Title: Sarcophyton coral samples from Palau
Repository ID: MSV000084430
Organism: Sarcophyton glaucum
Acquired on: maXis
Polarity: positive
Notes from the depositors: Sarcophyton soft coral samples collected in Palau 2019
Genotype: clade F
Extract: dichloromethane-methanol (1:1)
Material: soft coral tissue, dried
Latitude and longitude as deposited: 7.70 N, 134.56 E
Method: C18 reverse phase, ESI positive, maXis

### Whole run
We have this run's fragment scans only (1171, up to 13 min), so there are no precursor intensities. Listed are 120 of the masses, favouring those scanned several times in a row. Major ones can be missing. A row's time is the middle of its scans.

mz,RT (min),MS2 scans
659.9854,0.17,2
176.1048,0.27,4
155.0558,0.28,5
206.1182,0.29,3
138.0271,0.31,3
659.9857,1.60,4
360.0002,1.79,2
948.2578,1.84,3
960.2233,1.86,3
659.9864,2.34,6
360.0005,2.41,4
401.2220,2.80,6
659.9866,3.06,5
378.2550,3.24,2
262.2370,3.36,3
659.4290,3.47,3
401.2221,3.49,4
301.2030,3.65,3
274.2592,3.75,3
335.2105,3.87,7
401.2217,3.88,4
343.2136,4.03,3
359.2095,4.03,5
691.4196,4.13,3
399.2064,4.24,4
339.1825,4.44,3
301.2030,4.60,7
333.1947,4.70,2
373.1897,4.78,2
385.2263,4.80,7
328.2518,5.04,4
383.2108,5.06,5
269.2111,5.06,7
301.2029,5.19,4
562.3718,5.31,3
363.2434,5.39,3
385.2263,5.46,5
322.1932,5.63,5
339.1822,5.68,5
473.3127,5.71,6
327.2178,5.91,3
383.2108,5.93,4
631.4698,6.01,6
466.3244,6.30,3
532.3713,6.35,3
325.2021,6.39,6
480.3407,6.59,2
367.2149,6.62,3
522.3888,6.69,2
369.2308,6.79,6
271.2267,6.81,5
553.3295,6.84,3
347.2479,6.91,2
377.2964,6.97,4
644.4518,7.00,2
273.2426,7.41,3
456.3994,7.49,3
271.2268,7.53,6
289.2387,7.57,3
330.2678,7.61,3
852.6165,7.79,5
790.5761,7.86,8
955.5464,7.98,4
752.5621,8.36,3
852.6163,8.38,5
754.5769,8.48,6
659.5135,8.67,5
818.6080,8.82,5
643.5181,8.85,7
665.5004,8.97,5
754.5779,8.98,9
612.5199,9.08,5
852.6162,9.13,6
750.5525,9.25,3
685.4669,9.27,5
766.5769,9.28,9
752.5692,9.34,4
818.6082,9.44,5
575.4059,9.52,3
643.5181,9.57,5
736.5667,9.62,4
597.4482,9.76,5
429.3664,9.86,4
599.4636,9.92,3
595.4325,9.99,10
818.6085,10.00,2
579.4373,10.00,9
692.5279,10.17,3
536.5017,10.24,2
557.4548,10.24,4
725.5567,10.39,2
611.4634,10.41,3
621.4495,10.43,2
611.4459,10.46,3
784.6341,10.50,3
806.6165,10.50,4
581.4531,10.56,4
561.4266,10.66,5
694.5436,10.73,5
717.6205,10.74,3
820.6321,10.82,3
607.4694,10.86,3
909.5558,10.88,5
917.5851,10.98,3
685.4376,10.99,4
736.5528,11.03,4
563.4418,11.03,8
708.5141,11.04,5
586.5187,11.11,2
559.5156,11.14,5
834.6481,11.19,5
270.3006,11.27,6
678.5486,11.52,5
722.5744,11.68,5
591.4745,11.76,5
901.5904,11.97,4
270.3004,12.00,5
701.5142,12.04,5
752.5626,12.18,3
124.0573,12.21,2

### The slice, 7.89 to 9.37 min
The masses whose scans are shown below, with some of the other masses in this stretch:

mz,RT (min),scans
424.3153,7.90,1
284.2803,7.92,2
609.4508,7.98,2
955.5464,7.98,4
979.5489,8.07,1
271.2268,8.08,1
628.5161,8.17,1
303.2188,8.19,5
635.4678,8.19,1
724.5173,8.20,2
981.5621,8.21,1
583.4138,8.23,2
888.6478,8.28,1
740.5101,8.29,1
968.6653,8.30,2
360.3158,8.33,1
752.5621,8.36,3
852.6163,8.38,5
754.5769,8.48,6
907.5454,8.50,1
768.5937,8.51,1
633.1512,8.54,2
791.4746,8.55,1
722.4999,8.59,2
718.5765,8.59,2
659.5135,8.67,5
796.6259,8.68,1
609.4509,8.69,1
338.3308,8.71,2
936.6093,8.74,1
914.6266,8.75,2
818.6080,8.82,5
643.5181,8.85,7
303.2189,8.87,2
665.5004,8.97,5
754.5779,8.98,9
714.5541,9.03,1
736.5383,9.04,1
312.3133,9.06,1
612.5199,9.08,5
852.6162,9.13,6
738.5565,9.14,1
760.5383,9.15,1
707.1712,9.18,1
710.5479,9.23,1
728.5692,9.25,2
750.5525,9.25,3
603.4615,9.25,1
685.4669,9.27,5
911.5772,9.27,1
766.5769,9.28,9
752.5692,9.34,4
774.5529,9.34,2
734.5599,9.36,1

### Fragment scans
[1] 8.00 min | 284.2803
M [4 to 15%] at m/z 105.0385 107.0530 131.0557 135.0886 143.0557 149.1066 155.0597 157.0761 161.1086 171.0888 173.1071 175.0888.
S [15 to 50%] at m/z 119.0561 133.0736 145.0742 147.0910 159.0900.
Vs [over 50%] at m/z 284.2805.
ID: Unassigned.

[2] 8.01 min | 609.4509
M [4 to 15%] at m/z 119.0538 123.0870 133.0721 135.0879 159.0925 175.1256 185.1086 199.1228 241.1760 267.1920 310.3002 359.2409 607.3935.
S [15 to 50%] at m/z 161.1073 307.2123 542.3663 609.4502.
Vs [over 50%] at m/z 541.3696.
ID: Low-mass fragments fit 161.1073 C10H13N2+.

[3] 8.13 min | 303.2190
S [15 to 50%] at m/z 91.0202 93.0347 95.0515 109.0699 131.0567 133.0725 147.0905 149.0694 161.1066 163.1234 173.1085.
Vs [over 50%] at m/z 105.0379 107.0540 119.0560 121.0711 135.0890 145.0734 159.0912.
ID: Low-mass fragments fit 163.1234 C10H15N2+, 159.0912 C10H11N2+. Possible markers: 159.0912 (tryptophan immonium).

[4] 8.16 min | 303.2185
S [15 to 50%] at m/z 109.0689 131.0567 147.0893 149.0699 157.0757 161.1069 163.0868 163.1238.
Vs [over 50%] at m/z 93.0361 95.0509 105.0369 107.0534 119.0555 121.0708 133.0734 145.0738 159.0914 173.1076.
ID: Low-mass fragments fit 173.1076 C11H13N2+, 161.1069 C10H13N2+, 159.0914 C10H11N2+, 157.0757 C10H9N2+. Possible markers: 159.0914 (tryptophan immonium).

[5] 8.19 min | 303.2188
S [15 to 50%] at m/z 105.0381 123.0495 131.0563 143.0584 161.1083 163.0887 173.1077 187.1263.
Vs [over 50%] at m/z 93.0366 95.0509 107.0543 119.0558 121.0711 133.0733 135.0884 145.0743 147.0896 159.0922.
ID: Low-mass fragments fit 173.1077 C11H13N2+, 159.0922 C10H11N2+. Possible markers: 159.0922 (tryptophan immonium).

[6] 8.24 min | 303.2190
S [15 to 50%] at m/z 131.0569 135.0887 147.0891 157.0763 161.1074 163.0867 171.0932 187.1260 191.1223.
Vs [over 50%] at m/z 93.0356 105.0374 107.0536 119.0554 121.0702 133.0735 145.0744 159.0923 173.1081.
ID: Low-mass fragments fit 161.1074 C10H13N2+, 159.0923 C10H11N2+, 157.0763 C10H9N2+. Possible markers: 159.0923 (tryptophan immonium).

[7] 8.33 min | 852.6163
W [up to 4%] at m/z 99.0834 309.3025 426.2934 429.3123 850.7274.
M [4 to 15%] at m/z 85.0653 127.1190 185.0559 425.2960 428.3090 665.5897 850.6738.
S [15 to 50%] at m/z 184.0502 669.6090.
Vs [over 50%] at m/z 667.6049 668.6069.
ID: Tentative composition C48H87NO9P+. Estimated probability 0.52.
Annotated peaks: 85.0653 C5H9O+; 667.6049 C45H79O3+

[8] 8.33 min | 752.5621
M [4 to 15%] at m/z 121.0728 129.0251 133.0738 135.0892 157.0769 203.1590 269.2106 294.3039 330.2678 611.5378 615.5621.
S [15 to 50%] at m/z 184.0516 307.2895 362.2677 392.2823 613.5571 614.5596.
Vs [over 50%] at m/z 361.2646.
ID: A weak lead: PE O-38:5, C43H78NO7P, [M+H]+. This scan alone may not settle the call. Estimated probability 0.68.
Annotated peaks: 269.2106 C16H29O3+; 611.5378 C41H71O3+; 613.5571 C41H73O3+

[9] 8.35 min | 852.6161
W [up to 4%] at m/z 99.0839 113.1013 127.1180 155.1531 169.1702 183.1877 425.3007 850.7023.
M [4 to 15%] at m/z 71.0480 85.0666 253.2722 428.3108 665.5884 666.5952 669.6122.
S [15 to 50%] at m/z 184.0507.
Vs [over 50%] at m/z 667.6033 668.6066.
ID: Tentative composition C48H87NO9P+.

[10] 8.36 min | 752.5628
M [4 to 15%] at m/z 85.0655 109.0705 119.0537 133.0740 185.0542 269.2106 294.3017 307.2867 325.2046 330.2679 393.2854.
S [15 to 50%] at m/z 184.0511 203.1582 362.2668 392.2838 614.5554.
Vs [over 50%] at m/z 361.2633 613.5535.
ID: Tentative composition C43H79NO7P+. This scan alone may not settle the call. Estimated probability 0.69.
Annotated peaks: 85.0655 C5H9O+; 184.0511 C12H8O2+•; 269.2106 C16H29O3+; 613.5535 C41H73O3+

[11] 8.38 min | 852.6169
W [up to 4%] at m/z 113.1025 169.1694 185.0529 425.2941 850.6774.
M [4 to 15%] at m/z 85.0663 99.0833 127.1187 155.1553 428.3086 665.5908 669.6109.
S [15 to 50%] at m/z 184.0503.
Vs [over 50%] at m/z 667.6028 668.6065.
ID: Tentative composition C48H87NO9P+. Estimated probability 0.52.
Annotated peaks: 667.6028 C45H79O3+

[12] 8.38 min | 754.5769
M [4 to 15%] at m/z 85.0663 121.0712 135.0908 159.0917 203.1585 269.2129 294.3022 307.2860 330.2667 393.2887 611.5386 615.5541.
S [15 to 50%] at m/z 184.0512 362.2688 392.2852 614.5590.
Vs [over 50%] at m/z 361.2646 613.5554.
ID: Tentative composition C43H81NO7P+. Estimated probability 0.52.
Annotated peaks: 611.5386 C41H71O3+; 613.5554 C41H73O3+

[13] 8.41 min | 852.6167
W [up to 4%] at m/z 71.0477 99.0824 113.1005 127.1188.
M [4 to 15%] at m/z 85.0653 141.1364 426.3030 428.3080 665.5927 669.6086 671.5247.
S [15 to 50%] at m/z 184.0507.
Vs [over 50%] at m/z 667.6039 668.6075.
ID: Tentative composition C48H87NO9P+.

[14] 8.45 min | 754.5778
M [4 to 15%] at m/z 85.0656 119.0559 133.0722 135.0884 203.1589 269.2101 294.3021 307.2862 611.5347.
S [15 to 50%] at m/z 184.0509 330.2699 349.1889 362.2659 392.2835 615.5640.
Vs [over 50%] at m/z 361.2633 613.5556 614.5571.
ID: Tentative composition C43H81NO7P+. Estimated probability 0.52.
Annotated peaks: 85.0656 C5H9O+; 269.2101 C16H29O3+; 613.5556 C41H73O3+

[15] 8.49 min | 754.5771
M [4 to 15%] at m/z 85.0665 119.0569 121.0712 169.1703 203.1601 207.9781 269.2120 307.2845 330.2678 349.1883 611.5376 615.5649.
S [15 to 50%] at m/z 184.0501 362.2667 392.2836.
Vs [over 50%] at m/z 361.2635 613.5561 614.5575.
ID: Tentative composition C43H81NO7P+.

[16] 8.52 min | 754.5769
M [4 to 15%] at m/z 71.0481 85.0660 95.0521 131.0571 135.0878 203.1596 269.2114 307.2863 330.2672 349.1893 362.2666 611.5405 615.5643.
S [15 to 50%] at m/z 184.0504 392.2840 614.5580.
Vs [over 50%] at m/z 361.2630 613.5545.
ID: Tentative composition C43H81NO7P+. Estimated probability 0.52.
Annotated peaks: 269.2114 C16H29O3+; 611.5405 C41H71O3+; 613.5545 C41H73O3+

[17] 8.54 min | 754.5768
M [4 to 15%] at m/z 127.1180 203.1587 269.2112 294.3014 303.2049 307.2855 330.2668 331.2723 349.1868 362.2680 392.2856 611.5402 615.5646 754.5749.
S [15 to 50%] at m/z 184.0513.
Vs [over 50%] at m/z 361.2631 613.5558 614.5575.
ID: Tentative composition C43H81NO7P+.

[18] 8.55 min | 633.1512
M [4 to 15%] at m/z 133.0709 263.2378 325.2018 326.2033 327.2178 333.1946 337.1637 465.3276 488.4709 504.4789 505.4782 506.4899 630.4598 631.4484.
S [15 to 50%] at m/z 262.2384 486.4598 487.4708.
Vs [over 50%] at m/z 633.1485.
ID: Not annotated.

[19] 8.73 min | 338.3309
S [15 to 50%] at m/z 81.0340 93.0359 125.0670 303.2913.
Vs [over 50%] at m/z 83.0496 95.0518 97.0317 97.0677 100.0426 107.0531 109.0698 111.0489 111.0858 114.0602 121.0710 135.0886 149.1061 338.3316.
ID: Low-mass fragments fit 83.0496 C5H7O+, 81.0340 C5H5O+.

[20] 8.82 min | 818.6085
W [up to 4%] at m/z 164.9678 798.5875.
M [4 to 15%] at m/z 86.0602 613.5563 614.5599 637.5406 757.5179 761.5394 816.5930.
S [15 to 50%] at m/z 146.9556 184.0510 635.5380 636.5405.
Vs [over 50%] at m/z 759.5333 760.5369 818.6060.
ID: Neutral losses: C3H9N to 759.5333. Low-mass fragments fit 86.0602 C4H8NO+.

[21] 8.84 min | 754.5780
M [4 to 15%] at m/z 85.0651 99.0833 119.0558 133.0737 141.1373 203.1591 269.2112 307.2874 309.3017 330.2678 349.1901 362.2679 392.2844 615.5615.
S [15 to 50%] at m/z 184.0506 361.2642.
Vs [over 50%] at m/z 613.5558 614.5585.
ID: Tentative composition C43H81NO7P+. Estimated probability 0.52.
Annotated peaks: 85.0651 C5H9O+; 269.2112 C16H29O3+; 613.5558 C41H73O3+

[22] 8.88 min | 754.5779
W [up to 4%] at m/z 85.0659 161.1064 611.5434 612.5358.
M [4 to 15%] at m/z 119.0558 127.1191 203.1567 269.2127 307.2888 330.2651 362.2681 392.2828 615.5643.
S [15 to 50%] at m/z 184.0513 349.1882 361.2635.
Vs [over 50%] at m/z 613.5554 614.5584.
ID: Tentative composition C43H81NO7P+. Estimated probability 0.52.
Annotated peaks: 330.2651 C18H36NO4+; 613.5554 C41H73O3+

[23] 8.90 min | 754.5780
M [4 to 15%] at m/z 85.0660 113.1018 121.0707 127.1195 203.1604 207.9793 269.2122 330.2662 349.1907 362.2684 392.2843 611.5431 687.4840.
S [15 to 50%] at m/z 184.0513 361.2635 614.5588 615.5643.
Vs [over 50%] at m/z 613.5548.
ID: Tentative composition C43H81NO7P+. Estimated probability 0.52.
Annotated peaks: 613.5548 C41H73O3+

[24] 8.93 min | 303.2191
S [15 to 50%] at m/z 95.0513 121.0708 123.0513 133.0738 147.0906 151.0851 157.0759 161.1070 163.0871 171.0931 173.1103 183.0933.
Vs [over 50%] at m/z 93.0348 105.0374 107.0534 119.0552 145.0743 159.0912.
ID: Low-mass fragments fit 161.1070 C10H13N2+, 159.0912 C10H11N2+, 157.0759 C10H9N2+. Possible markers: 159.0912 (tryptophan immonium).

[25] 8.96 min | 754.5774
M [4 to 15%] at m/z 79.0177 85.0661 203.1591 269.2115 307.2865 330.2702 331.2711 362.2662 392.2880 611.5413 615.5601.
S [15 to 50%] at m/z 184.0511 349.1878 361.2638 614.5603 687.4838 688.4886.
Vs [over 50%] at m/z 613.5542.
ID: Tentative composition C43H81NO7P+.

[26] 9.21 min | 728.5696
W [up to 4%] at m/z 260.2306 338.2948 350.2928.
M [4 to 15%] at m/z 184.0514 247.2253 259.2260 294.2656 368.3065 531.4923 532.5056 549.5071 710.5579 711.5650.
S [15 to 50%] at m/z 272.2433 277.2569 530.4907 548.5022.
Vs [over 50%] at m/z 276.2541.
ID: Probably HexCer 35:2;O3, C41H77NO9, as [M+H]+. This scan alone may not settle the call. Estimated probability 0.81.
Annotated peaks: 259.2260 C15H31O3+; 276.2541 C15H34NO3+; 368.3065 C26H40O+•; 548.5022 C35H66NO3+; 710.5579 C41H76NO8+ (H2O lost)

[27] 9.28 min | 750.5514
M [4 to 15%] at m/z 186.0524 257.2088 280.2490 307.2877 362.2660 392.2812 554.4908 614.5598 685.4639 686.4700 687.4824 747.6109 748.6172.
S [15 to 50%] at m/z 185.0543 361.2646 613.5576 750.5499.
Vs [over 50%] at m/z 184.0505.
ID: Appears at about the same time as scan 26, and together they fit one molecule, C41H77NO9, as [M+H]+ there and [M+Na]+ here. So this ion is probably C41H77NNaO9+.

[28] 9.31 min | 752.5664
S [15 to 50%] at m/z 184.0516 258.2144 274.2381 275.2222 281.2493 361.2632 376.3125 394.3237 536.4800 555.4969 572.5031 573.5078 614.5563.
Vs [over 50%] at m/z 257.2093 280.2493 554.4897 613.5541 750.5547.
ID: Tentative composition C43H78NO9+.

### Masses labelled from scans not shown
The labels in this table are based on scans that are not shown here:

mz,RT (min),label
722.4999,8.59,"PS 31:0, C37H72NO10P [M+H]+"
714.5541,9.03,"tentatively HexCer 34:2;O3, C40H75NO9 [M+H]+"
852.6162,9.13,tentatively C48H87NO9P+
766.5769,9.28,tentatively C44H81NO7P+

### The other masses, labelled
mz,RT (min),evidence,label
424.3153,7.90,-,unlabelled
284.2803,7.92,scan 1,unlabelled
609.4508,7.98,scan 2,unlabelled
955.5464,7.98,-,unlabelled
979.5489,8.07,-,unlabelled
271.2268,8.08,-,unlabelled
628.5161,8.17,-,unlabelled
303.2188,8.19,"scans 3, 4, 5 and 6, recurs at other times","unlabelled (perhaps background, or a peak's tail)"
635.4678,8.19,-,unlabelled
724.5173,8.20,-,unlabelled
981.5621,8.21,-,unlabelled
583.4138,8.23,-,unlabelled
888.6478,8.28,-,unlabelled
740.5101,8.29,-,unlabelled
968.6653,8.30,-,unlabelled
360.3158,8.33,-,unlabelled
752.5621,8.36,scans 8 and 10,"tentatively PE O-38:5, C43H78NO7P [M+H]+"
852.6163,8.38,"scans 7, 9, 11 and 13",tentatively C48H87NO9P+
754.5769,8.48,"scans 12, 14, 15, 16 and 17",tentatively C43H81NO7P+
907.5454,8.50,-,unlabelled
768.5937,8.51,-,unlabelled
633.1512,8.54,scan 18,unlabelled
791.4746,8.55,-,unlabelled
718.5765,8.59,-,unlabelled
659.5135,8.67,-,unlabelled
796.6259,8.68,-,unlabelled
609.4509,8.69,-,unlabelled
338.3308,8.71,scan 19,unlabelled
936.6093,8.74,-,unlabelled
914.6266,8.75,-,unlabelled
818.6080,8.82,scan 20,unlabelled
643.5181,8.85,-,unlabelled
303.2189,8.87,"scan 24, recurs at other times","unlabelled (perhaps background, or a peak's tail)"
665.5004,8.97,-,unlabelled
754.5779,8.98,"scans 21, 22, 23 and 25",tentatively C43H81NO7P+
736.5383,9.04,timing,probably [M+Na]+ of the molecule that gives 714.5541 (tentatively HexCer 34:2;O3)
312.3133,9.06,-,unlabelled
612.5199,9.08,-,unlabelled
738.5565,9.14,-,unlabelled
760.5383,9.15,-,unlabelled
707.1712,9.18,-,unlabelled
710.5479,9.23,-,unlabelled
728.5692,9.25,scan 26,"likely HexCer 35:2;O3, C41H77NO9 [M+H]+"
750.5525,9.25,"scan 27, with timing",probably [M+Na]+ of the molecule that gives 728.5692 (likely HexCer 35:2;O3)
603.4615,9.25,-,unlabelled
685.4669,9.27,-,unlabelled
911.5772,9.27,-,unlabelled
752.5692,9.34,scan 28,tentatively C43H78NO9+
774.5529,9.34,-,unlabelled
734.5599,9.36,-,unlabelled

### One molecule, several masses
- At 9.03 min, 2 masses probably come from one molecule, tentatively HexCer 34:2;O3 (C40H75NO9): 714.5541 [M+H]+ and 736.5383 [M+Na]+.
- At 9.25 min, 2 masses probably come from one molecule, likely HexCer 35:2;O3 (C41H77NO9): 728.5692 [M+H]+ and 750.5525 [M+Na]+.